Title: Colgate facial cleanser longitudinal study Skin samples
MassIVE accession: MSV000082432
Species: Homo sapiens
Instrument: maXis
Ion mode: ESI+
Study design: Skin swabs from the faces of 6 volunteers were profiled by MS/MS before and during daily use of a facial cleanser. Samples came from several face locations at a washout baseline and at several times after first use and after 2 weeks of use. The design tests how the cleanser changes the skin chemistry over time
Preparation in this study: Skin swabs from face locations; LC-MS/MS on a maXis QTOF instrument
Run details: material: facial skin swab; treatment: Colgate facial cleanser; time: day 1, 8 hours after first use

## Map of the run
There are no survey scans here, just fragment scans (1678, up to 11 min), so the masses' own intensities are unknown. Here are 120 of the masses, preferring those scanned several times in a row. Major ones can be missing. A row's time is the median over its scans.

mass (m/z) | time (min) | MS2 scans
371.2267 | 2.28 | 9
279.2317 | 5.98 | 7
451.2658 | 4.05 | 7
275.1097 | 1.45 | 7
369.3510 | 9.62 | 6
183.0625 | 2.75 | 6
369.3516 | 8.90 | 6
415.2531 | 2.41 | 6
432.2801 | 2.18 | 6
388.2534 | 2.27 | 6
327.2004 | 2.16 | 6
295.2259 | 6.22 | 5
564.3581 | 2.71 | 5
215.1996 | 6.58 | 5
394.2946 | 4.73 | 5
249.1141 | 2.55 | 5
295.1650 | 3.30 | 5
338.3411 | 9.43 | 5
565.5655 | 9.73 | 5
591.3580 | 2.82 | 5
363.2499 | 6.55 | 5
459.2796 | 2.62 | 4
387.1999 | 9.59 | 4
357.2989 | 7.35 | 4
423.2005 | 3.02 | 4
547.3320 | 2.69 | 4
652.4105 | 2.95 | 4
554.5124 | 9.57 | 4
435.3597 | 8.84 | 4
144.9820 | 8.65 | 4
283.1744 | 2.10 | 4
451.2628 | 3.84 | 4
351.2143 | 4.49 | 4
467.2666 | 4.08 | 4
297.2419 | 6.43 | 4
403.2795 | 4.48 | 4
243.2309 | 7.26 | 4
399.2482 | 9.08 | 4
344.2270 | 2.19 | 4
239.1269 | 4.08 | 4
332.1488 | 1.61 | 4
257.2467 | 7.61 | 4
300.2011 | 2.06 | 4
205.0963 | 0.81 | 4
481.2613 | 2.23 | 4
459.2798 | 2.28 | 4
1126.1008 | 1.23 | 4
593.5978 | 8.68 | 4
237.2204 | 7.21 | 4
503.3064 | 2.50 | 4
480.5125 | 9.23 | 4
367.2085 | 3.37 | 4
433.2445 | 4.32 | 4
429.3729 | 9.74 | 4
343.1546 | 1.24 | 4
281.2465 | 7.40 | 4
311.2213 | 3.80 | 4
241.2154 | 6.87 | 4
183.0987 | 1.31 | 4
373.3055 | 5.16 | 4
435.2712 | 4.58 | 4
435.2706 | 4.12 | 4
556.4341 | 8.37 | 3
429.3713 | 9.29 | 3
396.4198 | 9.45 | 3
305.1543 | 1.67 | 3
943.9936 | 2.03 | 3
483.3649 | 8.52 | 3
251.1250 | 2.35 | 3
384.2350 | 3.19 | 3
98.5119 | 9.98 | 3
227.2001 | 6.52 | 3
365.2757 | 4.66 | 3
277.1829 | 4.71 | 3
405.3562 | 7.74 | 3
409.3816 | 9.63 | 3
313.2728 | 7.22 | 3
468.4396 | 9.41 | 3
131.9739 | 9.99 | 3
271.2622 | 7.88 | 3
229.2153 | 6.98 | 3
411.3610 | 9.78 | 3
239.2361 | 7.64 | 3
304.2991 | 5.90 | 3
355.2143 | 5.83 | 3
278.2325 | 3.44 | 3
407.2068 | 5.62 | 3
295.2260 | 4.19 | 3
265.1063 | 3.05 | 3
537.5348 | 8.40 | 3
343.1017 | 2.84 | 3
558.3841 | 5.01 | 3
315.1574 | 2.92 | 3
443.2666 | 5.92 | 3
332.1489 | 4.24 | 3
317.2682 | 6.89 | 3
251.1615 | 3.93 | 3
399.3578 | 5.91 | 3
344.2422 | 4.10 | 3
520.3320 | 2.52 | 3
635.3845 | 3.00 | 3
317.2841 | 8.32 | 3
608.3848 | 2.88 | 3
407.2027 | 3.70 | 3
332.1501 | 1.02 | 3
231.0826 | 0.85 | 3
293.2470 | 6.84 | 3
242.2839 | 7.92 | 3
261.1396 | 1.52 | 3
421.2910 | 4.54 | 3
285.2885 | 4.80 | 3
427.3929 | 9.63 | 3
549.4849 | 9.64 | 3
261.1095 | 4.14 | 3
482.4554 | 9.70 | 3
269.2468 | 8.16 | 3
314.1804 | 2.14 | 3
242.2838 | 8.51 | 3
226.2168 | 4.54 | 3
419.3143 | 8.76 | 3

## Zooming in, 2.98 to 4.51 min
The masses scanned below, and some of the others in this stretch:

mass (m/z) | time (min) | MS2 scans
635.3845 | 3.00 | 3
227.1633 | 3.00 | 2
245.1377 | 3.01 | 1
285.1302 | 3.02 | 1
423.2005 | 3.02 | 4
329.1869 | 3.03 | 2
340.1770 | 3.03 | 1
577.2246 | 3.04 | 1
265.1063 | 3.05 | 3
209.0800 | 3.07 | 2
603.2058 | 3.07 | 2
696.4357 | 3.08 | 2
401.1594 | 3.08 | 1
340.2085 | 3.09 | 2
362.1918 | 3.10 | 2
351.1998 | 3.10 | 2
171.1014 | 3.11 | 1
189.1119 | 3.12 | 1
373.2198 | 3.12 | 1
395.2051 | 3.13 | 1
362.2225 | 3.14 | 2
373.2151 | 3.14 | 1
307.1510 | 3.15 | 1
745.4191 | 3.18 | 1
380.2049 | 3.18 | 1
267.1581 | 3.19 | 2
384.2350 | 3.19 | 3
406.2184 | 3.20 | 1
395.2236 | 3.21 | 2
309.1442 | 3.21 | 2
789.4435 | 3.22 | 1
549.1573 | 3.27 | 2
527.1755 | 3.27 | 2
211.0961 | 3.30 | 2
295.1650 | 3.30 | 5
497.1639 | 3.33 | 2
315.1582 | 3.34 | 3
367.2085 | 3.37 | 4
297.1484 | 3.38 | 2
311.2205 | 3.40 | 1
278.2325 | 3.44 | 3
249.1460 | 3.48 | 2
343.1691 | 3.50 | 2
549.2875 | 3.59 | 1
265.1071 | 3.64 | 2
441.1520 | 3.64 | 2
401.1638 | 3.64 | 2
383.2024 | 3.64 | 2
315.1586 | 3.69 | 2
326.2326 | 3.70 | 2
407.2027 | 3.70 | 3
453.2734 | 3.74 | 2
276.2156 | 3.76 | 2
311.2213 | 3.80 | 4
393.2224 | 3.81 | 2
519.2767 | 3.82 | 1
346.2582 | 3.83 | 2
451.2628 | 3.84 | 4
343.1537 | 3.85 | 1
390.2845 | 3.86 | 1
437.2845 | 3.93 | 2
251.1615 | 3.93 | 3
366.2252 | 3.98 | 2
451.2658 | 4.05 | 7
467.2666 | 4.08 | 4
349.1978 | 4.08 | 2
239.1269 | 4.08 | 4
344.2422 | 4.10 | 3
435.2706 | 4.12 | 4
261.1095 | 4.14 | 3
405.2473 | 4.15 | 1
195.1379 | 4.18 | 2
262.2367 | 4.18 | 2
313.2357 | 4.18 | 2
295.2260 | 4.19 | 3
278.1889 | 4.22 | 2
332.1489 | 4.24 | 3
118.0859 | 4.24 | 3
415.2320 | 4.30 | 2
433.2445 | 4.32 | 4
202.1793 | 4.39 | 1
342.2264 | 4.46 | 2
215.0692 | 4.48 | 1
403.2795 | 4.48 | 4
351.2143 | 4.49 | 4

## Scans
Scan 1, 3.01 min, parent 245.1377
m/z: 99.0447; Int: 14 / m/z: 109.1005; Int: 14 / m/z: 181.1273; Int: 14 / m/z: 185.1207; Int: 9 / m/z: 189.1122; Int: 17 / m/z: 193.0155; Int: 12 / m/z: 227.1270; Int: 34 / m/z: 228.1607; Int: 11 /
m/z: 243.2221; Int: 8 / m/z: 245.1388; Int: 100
Best ion formula, uncertain: C12H21O5+.

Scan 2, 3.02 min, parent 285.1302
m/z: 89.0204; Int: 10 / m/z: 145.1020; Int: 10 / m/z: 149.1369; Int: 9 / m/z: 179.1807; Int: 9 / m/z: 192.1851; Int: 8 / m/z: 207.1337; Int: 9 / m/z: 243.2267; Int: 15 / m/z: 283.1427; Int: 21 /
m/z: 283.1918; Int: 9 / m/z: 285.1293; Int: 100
Best ion formula, uncertain: C12H22NaO6+. Another ion of the same compound would help confirm this.

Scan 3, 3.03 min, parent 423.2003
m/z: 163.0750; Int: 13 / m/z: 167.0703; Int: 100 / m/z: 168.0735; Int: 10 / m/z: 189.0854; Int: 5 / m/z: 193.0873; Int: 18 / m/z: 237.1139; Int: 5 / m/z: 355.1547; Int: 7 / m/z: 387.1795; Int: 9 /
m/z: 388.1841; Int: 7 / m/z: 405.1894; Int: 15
[M+H]+ of C22H30O8; best candidate, uncertain: 5,5'-Dimethoxysecoisolariciresinol, COc1cc(CC(CO)C(CO)Cc2cc(OC)c(O)c(OC)c2)cc(OC)c1O.
Annotated peaks:
  163.0750 = C10H11O2+
  167.0703 = C9H11O3+
  355.1547 = C21H23O5+
  387.1795 = C22H27O6+ loss of 2 H2O
  405.1894 = C22H29O7+ loss of H2O
Structure candidates for C22H30O8 [M+H]+, most likely first:
  5,5'-Dimethoxysecoisolariciresinol, COc1cc(CC(CO)C(CO)Cc2cc(OC)c(O)c(OC)c2)cc(OC)c1O 55%
  other 45%

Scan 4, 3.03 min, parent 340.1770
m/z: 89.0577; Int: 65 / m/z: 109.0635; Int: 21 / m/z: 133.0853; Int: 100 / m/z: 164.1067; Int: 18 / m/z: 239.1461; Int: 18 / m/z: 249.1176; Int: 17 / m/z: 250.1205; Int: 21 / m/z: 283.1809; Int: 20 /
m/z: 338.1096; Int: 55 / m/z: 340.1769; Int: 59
Best ion formula, uncertain: C14H30NO6S+. A better scan would help confirm this.

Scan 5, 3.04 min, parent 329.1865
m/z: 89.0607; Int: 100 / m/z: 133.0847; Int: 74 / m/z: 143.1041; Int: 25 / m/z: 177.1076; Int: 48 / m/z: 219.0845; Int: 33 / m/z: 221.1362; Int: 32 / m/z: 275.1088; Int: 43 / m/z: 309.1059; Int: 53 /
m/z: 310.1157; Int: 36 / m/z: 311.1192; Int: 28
Best ion formula, uncertain: C19H25N2O3+. A better scan would help confirm this. Some main peaks are unassigned, so the spectrum may be mixed.

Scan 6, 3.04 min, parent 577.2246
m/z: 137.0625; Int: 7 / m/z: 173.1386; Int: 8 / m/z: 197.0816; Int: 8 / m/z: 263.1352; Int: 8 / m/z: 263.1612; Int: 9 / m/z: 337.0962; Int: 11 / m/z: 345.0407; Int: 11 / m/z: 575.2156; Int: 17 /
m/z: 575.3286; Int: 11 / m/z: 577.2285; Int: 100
Best ion formula, uncertain: C27H38NaO12+. A better scan would help confirm this.

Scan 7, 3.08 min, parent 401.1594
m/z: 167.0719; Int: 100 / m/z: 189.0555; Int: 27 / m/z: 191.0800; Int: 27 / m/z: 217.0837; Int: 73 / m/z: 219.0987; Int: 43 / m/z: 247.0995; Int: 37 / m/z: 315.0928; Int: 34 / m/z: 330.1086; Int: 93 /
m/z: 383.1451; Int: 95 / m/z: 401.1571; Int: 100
Composition C22H25O7+; not identified further. A better scan would help confirm this. Some main peaks are unassigned, so the spectrum may be mixed.

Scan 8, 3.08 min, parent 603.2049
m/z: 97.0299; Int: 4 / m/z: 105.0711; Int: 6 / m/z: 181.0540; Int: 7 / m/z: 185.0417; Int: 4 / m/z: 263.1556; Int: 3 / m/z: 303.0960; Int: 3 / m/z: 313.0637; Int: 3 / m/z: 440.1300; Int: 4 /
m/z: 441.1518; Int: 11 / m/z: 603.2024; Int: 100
Best ion formula, uncertain: C28H36NaO13+.

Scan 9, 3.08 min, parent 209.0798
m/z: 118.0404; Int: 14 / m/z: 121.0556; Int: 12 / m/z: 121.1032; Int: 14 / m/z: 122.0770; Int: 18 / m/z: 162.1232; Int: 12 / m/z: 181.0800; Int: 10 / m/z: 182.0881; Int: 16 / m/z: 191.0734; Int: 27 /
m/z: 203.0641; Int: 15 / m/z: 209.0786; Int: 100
Ion C11H13O4+, likely [M+H]+ of C11H12O4; structure open.

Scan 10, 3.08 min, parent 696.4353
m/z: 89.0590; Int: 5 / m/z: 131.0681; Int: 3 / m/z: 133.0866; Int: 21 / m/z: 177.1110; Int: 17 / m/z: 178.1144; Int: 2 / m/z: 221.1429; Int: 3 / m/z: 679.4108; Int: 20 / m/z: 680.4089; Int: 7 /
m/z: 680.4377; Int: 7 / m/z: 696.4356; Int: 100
Best ion formula, uncertain: C30H66NO16+.
Annotated peaks:
  89.0590 = C4H9O2+
  133.0866 = C6H13O3+
  177.1110 = C8H17O4+
  679.4108 = C30H63O16+ loss of NH3
  680.4089 = C29H62NO16+ loss of CH4
  696.4356 = precursor

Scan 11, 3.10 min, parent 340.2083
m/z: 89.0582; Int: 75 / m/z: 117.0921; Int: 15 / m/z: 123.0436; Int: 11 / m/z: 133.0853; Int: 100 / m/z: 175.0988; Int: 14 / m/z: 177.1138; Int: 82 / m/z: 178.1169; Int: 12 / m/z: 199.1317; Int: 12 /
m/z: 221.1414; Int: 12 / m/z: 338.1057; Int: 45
Best ion formula, uncertain: C18H30NO5+. A better scan would help confirm this.
Annotated peaks:
  117.0921 = C6H13O2+
  123.0436 = C7H7O2+
  199.1317 = C11H19O3+

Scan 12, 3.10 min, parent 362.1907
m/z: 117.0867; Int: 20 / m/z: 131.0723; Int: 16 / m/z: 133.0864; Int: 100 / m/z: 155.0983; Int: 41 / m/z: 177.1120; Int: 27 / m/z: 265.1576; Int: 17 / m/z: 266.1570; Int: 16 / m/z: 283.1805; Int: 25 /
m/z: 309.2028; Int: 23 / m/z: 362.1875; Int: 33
Best ion formula, uncertain: C18H29NNaO5+. Another ion of the same compound would help confirm this.

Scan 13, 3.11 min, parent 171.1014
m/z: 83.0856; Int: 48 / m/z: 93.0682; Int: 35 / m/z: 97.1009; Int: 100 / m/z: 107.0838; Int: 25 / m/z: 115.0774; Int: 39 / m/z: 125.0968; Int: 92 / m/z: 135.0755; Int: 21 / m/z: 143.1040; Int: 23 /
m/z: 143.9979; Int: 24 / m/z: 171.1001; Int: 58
Composition C9H15O3+; not identified further. A better scan would help confirm this.
Annotated peaks:
  83.0856 = C6H11+ loss of C3H4O3
  97.1009 = C7H13+ loss of C2H2O3
  125.0968 = C8H13O+ loss of CH2O2
  171.1001 = precursor

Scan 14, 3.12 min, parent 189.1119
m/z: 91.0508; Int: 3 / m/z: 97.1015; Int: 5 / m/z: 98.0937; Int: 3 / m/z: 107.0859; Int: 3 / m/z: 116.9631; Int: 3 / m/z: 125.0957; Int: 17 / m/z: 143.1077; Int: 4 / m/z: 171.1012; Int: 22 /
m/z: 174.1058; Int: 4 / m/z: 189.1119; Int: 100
[M+H]+ of C9H16O4; best candidate, uncertain: Azelaic acid, O=C(O)CCCCCCCC(=O)O.
Annotated peaks:
  97.1015 = C7H13+ loss of C2H4O4
  107.0859 = C8H11+
  125.0957 = C8H13O+ loss of CH2O2 + H2O
  143.1077 = C8H15O2+ loss of CH2O2
  171.1012 = C9H15O3+ loss of H2O
  189.1119 = precursor
Structure candidates for C9H16O4 [M+H]+, most likely first:
  Azelaic acid, O=C(O)CCCCCCCC(=O)O 65%
  other 35%

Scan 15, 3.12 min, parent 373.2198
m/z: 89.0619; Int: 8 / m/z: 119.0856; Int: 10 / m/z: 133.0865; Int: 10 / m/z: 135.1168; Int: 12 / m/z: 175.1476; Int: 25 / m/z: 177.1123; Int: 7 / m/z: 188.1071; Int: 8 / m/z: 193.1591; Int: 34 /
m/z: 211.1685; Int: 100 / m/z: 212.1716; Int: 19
Tentatively CC1=C(CCC(C)OC2OC(CO)C(O)C(O)C2O)C(C)(C)CC(=O)C1 or a related isomer (C19H32O7, [M+H]+).
Annotated peaks:
  119.0856 = C9H11+
  133.0865 = C6H13O3+
  135.1168 = C10H15+
  175.1476 = C13H19+
  177.1123 = C8H17O4+
  193.1591 = C13H21O+
  211.1685 = C13H23O2+

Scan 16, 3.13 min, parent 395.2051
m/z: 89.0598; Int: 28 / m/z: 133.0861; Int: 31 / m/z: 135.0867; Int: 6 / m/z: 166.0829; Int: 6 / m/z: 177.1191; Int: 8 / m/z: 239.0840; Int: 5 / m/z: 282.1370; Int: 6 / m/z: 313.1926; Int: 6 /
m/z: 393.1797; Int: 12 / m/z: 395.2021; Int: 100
Composition C19H32NaO7+; not identified further. Another ion of the same compound would help confirm this.

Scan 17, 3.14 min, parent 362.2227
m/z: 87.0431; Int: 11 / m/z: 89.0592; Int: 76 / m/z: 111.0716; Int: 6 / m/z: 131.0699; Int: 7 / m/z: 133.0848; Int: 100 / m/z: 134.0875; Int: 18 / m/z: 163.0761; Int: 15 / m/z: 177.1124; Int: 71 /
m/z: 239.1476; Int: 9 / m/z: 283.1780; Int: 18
Fragments with one fitting formula: 89.0592 C4H9O2+, 87.0431 C4H7O2+. No formula scored well. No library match.

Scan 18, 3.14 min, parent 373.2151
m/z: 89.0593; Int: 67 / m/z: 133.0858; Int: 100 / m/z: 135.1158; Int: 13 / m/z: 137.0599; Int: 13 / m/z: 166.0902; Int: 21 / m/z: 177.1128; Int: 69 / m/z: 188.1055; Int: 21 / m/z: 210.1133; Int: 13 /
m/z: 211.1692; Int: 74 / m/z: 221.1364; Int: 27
Fragments with one fitting formula: 89.0593 C4H9O2+. Tentative formulas, best first: C18H33N2O4S+ 0.26. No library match.

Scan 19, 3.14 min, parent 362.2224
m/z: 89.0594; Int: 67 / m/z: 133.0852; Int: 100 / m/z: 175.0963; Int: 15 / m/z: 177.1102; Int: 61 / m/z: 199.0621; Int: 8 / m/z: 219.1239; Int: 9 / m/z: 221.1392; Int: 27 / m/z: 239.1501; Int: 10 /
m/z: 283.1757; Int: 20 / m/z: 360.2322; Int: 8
Fragments with one fitting formula: 89.0594 C4H9O2+. No formula scored well. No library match.

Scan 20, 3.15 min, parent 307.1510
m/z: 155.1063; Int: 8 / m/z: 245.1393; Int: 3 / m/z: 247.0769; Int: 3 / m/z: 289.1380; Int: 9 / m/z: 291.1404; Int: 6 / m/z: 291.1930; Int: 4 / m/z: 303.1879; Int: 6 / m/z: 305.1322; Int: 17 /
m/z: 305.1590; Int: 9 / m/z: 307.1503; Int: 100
Best ion formula, uncertain: C15H24NaO5+. A better scan would help confirm this.

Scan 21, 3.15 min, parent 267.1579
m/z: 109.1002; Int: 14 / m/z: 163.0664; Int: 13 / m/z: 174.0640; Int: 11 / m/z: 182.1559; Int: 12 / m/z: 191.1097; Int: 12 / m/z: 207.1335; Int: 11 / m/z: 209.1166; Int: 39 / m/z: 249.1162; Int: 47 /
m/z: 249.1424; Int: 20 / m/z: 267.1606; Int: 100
Ion C15H23O4+, likely [M+H]+ of C15H22O4; structure open. Some main peaks are unassigned, so the spectrum may be mixed.

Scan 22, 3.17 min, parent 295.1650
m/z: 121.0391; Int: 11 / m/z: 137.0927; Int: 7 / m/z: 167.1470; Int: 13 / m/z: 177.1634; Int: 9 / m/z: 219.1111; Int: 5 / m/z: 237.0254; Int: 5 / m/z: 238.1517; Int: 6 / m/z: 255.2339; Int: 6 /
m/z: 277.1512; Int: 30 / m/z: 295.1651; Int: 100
Best ion formula, uncertain: C15H23N2O4+.

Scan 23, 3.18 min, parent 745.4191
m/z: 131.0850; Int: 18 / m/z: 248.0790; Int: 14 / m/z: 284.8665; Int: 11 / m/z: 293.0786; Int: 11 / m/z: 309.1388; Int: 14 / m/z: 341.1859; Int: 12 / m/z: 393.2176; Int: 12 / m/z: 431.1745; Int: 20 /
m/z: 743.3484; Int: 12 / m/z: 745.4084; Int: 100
[M+Na]+ of C32H66O17, probably HO-PEG16-OH, OCCOCCOCCOCCOCCOCCOCCOCCOCCOCCOCCOCCOCCOCCOCCOCCO. Another ion of the same compound would help confirm this.
Annotated peaks:
  131.0850 = C10H11+
  431.1745 = C16H31O13+

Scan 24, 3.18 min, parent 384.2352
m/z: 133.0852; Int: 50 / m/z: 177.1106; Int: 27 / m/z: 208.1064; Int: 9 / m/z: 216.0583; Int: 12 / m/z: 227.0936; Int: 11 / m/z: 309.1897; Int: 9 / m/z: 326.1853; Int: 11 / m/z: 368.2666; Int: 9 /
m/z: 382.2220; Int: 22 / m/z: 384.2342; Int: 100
Best ion formula, uncertain: C18H35NNaO6+. Another ion of the same compound would help confirm this.
Annotated peaks:
  133.0852 = C6H13O3+
  177.1106 = C8H17O4+
  384.2342 = precursor

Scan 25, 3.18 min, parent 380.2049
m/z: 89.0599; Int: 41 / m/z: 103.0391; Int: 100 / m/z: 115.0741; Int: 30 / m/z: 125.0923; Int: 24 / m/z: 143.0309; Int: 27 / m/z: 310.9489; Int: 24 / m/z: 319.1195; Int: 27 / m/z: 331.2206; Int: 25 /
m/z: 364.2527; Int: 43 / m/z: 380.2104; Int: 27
Best ion formula, uncertain: C20H30NO6+. A better scan would help confirm this.

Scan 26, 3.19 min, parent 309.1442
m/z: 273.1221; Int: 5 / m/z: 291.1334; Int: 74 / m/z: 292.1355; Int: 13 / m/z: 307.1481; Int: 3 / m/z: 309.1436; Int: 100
Ion C15H21N2O5+, likely [M+H]+ of C15H20N2O5; structure open. A better scan would help confirm this.
Annotated peaks:
  273.1221 = C15H17N2O3+ loss of 2 H2O
  291.1334 = C15H19N2O4+ loss of H2O
  309.1436 = precursor

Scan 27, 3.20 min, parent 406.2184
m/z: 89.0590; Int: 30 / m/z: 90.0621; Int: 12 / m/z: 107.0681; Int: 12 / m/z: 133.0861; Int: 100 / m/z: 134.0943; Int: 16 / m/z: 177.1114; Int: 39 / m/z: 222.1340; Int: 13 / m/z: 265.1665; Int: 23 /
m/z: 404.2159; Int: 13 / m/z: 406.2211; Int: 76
Fragments with one fitting formula: 89.0590 C4H9O2+. No formula scored well. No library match.

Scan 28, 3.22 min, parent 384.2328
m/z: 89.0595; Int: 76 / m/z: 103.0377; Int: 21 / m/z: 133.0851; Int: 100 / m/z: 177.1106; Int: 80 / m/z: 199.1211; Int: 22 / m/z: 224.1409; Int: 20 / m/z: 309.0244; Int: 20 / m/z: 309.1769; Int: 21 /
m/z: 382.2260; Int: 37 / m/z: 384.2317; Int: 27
Fragments with one fitting formula: 103.0377 C4H7O3+, 89.0595 C4H9O2+. No formula scored well. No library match.

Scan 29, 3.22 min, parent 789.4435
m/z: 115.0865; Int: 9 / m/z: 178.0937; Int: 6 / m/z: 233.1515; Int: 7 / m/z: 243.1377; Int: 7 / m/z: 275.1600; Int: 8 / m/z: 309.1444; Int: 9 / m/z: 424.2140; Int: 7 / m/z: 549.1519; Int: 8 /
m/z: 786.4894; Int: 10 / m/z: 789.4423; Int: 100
Best ion formula, uncertain: C34H70NaO18+. Another ion of the same compound would help confirm this.

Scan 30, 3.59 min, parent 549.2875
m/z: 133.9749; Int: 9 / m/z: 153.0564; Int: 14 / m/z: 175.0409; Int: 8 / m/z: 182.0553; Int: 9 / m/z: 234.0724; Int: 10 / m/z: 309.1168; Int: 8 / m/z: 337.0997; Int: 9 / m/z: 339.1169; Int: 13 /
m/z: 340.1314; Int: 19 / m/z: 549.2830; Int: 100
No formula scored well. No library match.

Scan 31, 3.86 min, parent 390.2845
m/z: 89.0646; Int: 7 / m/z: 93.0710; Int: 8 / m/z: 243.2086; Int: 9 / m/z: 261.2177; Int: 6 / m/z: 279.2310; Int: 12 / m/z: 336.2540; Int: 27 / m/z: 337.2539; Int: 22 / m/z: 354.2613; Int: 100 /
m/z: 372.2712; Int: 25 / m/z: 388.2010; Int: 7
Ion C20H40NO6+, likely [M+H]+ of C20H39NO6; structure open.
Annotated peaks:
  93.0710 = C7H9+
  243.2086 = C18H27+
  279.2310 = C18H31O2+
  336.2540 = C20H34NO3+ loss of 3 H2O
  354.2613 = C20H36NO4+ loss of 2 H2O
  372.2712 = C20H38NO5+ loss of H2O
Structure candidates for C20H39NO6 [M+H]+, most likely first:
  sphingofungin B, CCCCCCC(O)CCCCCCC=CC(O)C(O)C(O)C(N)C(=O)O 37%
  other 63%

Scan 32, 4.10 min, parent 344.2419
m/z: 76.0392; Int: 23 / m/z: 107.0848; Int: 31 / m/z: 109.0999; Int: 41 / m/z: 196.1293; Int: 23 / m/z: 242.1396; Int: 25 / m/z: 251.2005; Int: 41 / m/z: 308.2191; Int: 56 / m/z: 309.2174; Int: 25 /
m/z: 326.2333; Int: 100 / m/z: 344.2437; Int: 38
Composition C18H34NO5+; not identified further.
Annotated peaks:
  76.0392 = C2H6NO2+
  107.0848 = C8H11+
  109.0999 = C8H13+
  242.1396 = C12H20NO4+
  251.2005 = C16H27O2+ loss of C2H7NO3
  308.2191 = C18H30NO3+ loss of 2 H2O
  326.2333 = C18H32NO4+ loss of H2O
  344.2437 = precursor
Structure candidates, most likely first:
  Broussonetine E, O=C(CCCO)CCCCCCCCC(O)C1NC(CO)C(O)C1O as [M+H-H2O]+ 9%
  O=C(CCCCO)CCCCC=CCCC1NC(CO)C(O)C1O as [M+H]+ 3%
  other 88%

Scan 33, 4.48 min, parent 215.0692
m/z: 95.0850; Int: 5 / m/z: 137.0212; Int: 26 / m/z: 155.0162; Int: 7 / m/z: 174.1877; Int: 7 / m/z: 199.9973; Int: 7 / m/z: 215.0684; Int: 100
Best ion formula, uncertain: C13H11O3+.

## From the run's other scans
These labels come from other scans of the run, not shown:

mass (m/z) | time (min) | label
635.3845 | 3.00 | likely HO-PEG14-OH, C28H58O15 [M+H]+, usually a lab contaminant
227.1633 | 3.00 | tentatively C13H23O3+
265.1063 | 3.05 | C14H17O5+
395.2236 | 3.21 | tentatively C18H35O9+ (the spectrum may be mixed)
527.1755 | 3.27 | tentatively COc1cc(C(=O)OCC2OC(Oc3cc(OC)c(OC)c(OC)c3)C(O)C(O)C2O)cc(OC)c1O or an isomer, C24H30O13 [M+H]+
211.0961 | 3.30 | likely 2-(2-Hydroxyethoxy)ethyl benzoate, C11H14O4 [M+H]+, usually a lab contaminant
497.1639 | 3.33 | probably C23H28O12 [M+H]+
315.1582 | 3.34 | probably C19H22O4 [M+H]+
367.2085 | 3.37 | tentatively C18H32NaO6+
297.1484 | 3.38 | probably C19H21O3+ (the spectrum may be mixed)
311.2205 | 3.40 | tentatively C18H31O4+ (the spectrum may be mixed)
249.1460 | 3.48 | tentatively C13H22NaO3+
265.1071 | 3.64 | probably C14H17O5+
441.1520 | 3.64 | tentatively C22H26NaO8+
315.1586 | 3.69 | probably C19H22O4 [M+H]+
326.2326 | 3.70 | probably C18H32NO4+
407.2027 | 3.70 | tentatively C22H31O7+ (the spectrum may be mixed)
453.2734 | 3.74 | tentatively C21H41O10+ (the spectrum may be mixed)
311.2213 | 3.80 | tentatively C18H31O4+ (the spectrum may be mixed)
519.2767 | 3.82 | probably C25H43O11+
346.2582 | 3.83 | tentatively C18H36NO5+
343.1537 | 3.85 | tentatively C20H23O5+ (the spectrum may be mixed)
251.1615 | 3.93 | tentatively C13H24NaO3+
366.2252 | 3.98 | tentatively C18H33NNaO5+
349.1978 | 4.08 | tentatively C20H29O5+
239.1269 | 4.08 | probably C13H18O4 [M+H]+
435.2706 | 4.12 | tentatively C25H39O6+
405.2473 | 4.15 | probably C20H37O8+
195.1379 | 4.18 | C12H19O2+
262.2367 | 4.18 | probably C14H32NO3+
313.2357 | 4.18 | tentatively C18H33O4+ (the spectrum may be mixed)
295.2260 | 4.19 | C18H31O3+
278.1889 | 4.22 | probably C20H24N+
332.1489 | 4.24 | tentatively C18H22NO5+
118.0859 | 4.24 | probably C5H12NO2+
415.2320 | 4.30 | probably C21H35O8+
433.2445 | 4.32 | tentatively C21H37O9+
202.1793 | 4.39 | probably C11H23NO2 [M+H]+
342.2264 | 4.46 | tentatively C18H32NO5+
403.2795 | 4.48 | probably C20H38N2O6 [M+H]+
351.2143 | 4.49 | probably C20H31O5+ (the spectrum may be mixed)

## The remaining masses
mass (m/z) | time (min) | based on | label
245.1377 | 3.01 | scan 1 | tentatively C12H21O5+
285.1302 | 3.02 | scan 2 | tentatively C12H22NaO6+
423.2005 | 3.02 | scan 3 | tentatively 5,5'-Dimethoxysecoisolariciresinol, C22H30O8 [M+H]+
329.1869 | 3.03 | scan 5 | tentatively C19H25N2O3+ (the spectrum may be mixed)
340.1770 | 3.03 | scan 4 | tentatively C14H30NO6S+, in a PEG-type series, so probably a contaminant
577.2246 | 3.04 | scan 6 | tentatively C27H38NaO12+
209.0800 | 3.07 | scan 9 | probably C11H12O4 [M+H]+
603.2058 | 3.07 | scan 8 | tentatively C28H36NaO13+
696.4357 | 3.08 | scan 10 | tentatively C30H66NO16+, in a PEG-type series, so probably a contaminant
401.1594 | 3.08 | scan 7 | probably C22H25O7+ (the spectrum may be mixed)
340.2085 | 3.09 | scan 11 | tentatively C18H30NO5+, in a PEG-type series, so probably a contaminant
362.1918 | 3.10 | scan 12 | tentatively C18H29NNaO5+, in a PEG-type series, so probably a contaminant
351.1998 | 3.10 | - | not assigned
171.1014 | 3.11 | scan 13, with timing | probably [M+H-H2O]+ of the molecule that gives 189.1119 (tentatively Azelaic acid)
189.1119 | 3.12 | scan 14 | tentatively Azelaic acid, C9H16O4 [M+H]+
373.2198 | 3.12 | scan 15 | tentatively CC1=C(CCC(C)OC2OC(CO)C(O)C(O)C2O)C(C)(C)CC(=O)C1 or an isomer, C19H32O7 [M+H]+
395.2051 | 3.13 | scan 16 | probably C19H32NaO7+
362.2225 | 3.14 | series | probably a PEG-type polymer or detergent, one of a series 44.026 Da apart in neutral mass
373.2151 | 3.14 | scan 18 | not assigned
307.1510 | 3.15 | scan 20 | tentatively C15H24NaO5+
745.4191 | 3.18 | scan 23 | likely HO-PEG16-OH, C32H66O17 [M+Na]+, usually a lab contaminant
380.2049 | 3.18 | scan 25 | tentatively C20H30NO6+
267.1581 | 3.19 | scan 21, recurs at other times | probably C15H22O4 [M+H]+ (the spectrum may be mixed) (perhaps background, or a peak's tail)
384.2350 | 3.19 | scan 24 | tentatively C18H35NNaO6+, in a PEG-type series, so probably a contaminant
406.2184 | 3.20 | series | probably a PEG-type polymer or detergent, one of a series 44.026 Da apart in neutral mass
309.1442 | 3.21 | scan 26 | probably C15H20N2O5 [M+H]+
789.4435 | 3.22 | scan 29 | tentatively C34H70NaO18+
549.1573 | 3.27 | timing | probably [M+Na]+ of the molecule that gives 527.1755 (C24H30O13)
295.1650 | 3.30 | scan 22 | tentatively C15H23N2O4+
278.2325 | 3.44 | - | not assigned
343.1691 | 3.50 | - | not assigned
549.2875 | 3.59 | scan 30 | not assigned
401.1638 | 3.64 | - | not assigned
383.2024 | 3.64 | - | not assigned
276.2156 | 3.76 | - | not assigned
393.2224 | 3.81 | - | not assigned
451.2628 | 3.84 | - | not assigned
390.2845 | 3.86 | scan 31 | probably C20H39NO6 [M+H]+
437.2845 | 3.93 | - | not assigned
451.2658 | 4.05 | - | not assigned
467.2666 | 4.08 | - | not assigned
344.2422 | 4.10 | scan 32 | C18H34NO5+
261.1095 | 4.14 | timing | probably [M+Na]+ of the molecule that gives 239.1269 (C13H18O4)
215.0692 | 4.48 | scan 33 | tentatively C13H11O3+

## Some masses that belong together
- At 3.12 min, 2 masses probably come from one molecule, tentatively Azelaic acid (C9H16O4): 189.1119 [M+H]+ and 171.1014 [M+H-H2O]+.
- At 3.27 min, 2 masses probably come from one molecule, tentatively COc1cc(C(=O)OCC2OC(Oc3cc(OC)c(OC)c(OC)c3)C(O)C(O)C2O)cc(OC)c1O or an isomer (C24H30O13): 527.1755 [M+H]+ and 549.1573 [M+Na]+.
- At 4.08 min, 2 masses probably come from one molecule, C13H18O4: 239.1269 [M+H]+ and 261.1095 [M+Na]+.